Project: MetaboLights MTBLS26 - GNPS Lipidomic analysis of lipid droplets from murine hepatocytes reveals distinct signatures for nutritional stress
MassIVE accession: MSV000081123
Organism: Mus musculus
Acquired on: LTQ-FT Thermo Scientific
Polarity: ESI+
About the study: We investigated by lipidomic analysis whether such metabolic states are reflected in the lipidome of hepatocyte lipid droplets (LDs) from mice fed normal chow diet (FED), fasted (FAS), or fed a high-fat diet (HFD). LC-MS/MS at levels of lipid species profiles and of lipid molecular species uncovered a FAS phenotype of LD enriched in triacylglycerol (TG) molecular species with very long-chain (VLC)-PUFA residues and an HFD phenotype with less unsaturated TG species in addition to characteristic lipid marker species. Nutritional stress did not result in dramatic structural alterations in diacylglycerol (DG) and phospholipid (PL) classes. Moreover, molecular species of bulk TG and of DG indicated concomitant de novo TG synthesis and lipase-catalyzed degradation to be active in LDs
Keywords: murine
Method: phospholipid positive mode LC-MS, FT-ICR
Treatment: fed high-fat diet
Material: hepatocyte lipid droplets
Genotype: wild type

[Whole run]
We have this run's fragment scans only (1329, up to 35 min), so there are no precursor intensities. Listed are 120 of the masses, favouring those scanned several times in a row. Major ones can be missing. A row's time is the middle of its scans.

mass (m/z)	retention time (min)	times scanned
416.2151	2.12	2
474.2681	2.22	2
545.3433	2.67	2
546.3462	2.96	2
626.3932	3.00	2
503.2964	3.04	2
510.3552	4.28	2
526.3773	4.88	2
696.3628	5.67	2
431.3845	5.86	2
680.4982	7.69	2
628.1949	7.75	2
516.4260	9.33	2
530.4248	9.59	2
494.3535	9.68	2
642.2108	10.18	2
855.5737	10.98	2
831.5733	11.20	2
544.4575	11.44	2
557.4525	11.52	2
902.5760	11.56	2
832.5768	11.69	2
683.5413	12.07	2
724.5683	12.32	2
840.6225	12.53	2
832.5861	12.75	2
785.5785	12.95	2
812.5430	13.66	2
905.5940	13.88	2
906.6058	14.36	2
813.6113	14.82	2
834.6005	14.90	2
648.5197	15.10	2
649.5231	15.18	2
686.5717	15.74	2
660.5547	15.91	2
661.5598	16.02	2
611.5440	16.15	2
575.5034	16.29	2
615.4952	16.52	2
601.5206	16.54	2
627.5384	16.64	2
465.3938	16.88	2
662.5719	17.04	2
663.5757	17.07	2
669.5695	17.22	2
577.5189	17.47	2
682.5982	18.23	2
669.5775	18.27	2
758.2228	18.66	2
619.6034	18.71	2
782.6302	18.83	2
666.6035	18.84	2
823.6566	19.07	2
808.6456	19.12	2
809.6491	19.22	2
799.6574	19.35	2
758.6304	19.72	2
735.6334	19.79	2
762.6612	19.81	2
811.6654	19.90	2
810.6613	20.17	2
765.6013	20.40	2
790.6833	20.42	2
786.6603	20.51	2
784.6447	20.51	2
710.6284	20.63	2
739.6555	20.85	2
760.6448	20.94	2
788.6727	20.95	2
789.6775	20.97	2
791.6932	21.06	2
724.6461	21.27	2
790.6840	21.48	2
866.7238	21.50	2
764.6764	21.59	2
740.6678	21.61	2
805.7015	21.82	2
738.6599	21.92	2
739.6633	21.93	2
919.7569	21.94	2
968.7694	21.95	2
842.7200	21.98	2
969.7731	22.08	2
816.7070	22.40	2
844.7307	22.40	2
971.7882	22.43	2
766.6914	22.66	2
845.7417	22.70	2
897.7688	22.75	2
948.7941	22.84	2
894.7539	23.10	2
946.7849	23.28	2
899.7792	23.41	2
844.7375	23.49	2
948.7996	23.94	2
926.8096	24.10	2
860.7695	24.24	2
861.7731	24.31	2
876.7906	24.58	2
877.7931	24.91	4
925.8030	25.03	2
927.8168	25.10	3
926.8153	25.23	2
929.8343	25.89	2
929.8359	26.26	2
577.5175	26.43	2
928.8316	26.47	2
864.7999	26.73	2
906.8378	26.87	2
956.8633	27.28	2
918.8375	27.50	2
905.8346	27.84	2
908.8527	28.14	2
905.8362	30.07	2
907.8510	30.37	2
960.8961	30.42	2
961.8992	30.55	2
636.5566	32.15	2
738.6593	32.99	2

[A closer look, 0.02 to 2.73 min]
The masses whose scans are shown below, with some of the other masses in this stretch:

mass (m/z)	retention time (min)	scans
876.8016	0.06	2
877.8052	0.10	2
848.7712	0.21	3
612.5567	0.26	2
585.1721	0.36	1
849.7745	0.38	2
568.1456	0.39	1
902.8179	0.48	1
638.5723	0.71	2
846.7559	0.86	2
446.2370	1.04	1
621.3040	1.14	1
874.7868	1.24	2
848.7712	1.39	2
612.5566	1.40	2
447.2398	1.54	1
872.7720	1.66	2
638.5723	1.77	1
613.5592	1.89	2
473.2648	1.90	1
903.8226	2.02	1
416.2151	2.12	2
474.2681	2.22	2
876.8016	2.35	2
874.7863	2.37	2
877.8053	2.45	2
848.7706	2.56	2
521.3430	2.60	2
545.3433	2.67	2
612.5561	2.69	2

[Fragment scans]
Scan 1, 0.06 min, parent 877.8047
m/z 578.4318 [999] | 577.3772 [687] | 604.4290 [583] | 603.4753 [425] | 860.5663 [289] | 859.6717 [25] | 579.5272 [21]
Tentative composition C55H106NO6+. The selected precursor is its M+1 isotope peak.

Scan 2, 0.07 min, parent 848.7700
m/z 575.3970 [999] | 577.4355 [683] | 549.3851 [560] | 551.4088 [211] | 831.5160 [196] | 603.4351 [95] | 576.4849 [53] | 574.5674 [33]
Tentative composition C53H102NO6+. This scan alone may not settle the call. Some main peaks are unassigned, so the spectrum may be mixed.

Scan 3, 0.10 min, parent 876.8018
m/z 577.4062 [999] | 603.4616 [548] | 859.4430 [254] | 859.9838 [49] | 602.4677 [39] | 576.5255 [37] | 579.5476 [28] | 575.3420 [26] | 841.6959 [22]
Tentative composition C55H106NO6+. Some main peaks are unassigned, so the spectrum may be mixed.

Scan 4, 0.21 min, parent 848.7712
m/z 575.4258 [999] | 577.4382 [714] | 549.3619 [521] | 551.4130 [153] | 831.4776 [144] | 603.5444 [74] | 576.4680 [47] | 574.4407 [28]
Tentative composition C53H102NO6+. This scan alone may not settle the call. Some main peaks are unassigned, so the spectrum may be mixed.

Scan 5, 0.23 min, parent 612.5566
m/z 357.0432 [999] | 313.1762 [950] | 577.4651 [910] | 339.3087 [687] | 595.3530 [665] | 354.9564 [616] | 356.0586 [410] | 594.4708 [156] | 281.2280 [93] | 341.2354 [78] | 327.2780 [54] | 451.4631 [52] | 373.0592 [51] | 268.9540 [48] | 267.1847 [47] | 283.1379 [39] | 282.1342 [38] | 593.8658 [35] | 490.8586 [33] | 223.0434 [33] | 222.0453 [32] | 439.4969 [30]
Tentative composition C37H74NO5+. Some main peaks are unassigned, so the spectrum may be mixed.

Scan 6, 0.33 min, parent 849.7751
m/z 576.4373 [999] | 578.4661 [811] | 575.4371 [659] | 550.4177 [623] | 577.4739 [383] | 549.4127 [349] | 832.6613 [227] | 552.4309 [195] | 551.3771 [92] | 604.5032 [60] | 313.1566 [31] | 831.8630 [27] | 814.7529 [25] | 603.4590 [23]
Tentative composition C53H102NO6+. The selected precursor is its M+1 isotope peak.

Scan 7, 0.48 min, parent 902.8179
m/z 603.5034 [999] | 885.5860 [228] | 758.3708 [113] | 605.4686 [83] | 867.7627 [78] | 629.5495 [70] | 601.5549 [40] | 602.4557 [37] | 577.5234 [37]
Tentative composition C57H108NO6+.
Peak assignments: 601.5549 = C40H73O3+; 603.5034 = C38H67O5+; 629.5495 = C41H73O4+

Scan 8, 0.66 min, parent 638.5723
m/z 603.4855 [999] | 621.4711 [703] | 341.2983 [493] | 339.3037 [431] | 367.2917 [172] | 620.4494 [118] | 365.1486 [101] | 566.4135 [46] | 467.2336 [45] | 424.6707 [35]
Tentative composition C39H76NO5+. Some main peaks are unassigned, so the spectrum may be mixed.

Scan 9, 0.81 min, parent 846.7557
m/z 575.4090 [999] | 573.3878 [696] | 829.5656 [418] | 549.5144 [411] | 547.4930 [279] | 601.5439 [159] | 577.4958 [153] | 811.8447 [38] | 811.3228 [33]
Tentative composition C53H100NO6+. Some main peaks are unassigned, so the spectrum may be mixed.

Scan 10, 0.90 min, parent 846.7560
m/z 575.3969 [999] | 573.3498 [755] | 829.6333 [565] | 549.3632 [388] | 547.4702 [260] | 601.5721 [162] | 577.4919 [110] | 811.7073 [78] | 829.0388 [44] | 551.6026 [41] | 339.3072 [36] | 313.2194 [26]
Tentative composition C53H100NO6+. Some main peaks are unassigned, so the spectrum may be mixed.

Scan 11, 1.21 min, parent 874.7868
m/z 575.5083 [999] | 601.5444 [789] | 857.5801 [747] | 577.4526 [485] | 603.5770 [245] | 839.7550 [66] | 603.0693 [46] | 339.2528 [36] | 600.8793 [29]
Tentative composition C55H104NO6+.
Peak assignments: 575.5083 = C37H67O4+; 601.5444 = C36H73O6+; 603.5770 = C40H75O3+; 839.7550 = C55H99O5+ (loss of H2O + NH3)

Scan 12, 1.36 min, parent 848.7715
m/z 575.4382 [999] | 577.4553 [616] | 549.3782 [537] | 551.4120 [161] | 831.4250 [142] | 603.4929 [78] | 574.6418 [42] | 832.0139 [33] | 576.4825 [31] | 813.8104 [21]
Tentative composition C53H102NO6+. This scan alone may not settle the call. Some main peaks are unassigned, so the spectrum may be mixed.

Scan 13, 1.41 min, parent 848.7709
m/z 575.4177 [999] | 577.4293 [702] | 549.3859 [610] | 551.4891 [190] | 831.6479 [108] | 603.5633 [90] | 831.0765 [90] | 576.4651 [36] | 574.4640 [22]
Tentative composition C53H102NO6+. This scan alone may not settle the call. Some main peaks are unassigned, so the spectrum may be mixed.

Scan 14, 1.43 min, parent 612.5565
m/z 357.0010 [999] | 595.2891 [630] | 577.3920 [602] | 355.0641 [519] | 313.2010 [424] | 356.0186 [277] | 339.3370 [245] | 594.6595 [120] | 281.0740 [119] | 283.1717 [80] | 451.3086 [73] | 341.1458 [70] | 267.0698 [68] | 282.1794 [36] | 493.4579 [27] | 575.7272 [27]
Tentative composition C37H74NO5+. This scan alone may not settle the call. Some main peaks are unassigned, so the spectrum may be mixed.

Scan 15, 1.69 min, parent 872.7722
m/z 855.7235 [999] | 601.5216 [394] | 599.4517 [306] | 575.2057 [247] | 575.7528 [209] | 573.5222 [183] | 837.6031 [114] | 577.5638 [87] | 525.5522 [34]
Tentative composition C55H102NO6+.

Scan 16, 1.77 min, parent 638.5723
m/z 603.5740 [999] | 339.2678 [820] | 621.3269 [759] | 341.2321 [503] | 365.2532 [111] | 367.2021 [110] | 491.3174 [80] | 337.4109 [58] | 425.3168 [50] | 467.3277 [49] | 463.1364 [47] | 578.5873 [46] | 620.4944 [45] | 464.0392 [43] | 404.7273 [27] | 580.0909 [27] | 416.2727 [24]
Tentative composition C39H76NO5+. This scan alone may not settle the call. Some main peaks are unassigned, so the spectrum may be mixed.

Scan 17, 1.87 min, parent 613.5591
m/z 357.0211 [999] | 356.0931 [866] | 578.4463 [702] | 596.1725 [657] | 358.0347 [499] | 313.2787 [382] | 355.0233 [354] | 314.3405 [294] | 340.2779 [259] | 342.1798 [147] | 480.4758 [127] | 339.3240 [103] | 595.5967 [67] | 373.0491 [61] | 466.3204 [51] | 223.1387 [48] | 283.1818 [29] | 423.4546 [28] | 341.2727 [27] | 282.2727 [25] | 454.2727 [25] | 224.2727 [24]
Tentative composition C37H74NO5+. The selected precursor is its M+1 isotope peak.

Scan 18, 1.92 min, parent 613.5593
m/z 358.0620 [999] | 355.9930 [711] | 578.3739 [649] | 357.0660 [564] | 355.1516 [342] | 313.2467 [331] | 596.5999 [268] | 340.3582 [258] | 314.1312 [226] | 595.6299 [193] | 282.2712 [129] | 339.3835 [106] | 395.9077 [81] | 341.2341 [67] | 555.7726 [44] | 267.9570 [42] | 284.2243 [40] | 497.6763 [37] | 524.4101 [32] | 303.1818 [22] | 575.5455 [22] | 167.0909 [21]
Tentative composition C37H74NO5+. The selected precursor is its M+1 isotope peak.

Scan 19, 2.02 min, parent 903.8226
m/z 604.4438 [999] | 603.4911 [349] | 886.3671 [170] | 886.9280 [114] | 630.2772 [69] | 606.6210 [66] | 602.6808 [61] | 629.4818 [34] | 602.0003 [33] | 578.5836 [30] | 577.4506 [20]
Tentative composition C57H108NO6+. The selected precursor is its M+1 isotope peak.

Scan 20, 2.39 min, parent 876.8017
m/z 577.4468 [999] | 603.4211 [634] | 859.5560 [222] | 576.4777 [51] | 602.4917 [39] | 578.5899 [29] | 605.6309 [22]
Tentative composition C55H106NO6+. This scan alone may not settle the call. Some main peaks are unassigned, so the spectrum may be mixed.

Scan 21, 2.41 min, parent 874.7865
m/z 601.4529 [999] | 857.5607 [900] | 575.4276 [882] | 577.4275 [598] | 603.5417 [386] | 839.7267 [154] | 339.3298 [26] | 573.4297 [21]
Tentative composition C55H104NO6+. Some main peaks are unassigned, so the spectrum may be mixed.

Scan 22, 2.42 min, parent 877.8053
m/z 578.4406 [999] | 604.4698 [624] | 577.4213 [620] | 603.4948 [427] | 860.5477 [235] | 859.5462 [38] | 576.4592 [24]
Tentative composition C55H106NO6+. The selected precursor is its M+1 isotope peak.

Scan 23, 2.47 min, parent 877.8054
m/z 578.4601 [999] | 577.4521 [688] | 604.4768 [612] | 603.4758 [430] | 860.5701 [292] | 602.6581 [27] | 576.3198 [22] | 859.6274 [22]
Tentative composition C55H106NO6+. The selected precursor is its M+1 isotope peak.

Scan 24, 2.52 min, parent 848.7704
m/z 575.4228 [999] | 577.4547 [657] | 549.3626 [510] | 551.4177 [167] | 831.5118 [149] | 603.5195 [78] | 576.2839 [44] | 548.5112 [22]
Tentative composition C53H102NO6+. This scan alone may not settle the call. Some main peaks are unassigned, so the spectrum may be mixed.

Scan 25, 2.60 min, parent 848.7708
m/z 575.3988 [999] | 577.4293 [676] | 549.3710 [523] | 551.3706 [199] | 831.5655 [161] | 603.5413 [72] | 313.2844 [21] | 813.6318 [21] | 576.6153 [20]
Tentative composition C53H102NO6+. This scan alone may not settle the call. Some main peaks are unassigned, so the spectrum may be mixed.

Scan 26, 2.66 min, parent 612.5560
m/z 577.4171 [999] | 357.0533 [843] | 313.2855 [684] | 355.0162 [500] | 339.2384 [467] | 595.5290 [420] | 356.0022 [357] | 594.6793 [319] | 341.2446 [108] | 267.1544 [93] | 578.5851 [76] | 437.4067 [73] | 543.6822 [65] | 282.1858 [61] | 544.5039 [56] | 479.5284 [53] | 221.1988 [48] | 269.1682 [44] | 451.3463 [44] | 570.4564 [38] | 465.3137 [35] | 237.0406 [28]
Tentative composition C37H74NO5+. This scan alone may not settle the call. Some main peaks are unassigned, so the spectrum may be mixed.

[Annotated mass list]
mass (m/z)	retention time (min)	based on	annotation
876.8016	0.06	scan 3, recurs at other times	tentatively C55H106NO6+ (the spectrum may be mixed) (perhaps background, or a peak's tail)
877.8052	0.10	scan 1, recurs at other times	perhaps an isotope peak of C55H106NO6+ (perhaps background, or a peak's tail)
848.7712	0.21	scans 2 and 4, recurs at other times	tentatively C53H102NO6+ (the spectrum may be mixed) (perhaps background, or a peak's tail)
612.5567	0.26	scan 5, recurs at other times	tentatively C37H74NO5+ (the spectrum may be mixed) (perhaps background, or a peak's tail)
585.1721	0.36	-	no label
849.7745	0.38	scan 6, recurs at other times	perhaps an isotope peak of C53H102NO6+ (perhaps background, or a peak's tail)
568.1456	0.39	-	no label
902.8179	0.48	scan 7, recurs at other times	tentatively C57H108NO6+ (perhaps background, or a peak's tail)
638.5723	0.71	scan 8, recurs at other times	tentatively C39H76NO5+ (the spectrum may be mixed) (perhaps background, or a peak's tail)
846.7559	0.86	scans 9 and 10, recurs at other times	tentatively C53H100NO6+ (the spectrum may be mixed) (perhaps background, or a peak's tail)
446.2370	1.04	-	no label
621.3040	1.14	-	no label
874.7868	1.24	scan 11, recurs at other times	tentatively C55H104NO6+ (perhaps background, or a peak's tail)
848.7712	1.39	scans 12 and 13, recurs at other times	tentatively C53H102NO6+ (the spectrum may be mixed) (perhaps background, or a peak's tail)
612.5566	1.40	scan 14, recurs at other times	tentatively C37H74NO5+ (the spectrum may be mixed) (perhaps background, or a peak's tail)
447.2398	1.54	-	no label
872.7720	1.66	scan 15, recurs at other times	tentatively C55H102NO6+ (perhaps background, or a peak's tail)
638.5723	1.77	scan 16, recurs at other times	tentatively C39H76NO5+ (the spectrum may be mixed) (perhaps background, or a peak's tail)
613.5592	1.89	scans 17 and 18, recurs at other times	perhaps an isotope peak of C37H74NO5+ (perhaps background, or a peak's tail)
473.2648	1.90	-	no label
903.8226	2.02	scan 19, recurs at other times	perhaps an isotope peak of C57H108NO6+ (perhaps background, or a peak's tail)
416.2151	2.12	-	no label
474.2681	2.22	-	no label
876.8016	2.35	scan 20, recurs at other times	tentatively C55H106NO6+ (the spectrum may be mixed) (perhaps background, or a peak's tail)
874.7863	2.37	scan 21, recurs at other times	tentatively C55H104NO6+ (the spectrum may be mixed) (perhaps background, or a peak's tail)
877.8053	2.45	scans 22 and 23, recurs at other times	perhaps an isotope peak of C55H106NO6+ (perhaps background, or a peak's tail)
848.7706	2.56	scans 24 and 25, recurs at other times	tentatively C53H102NO6+ (the spectrum may be mixed) (perhaps background, or a peak's tail)
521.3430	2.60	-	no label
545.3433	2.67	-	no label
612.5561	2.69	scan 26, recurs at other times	tentatively C37H74NO5+ (the spectrum may be mixed) (perhaps background, or a peak's tail)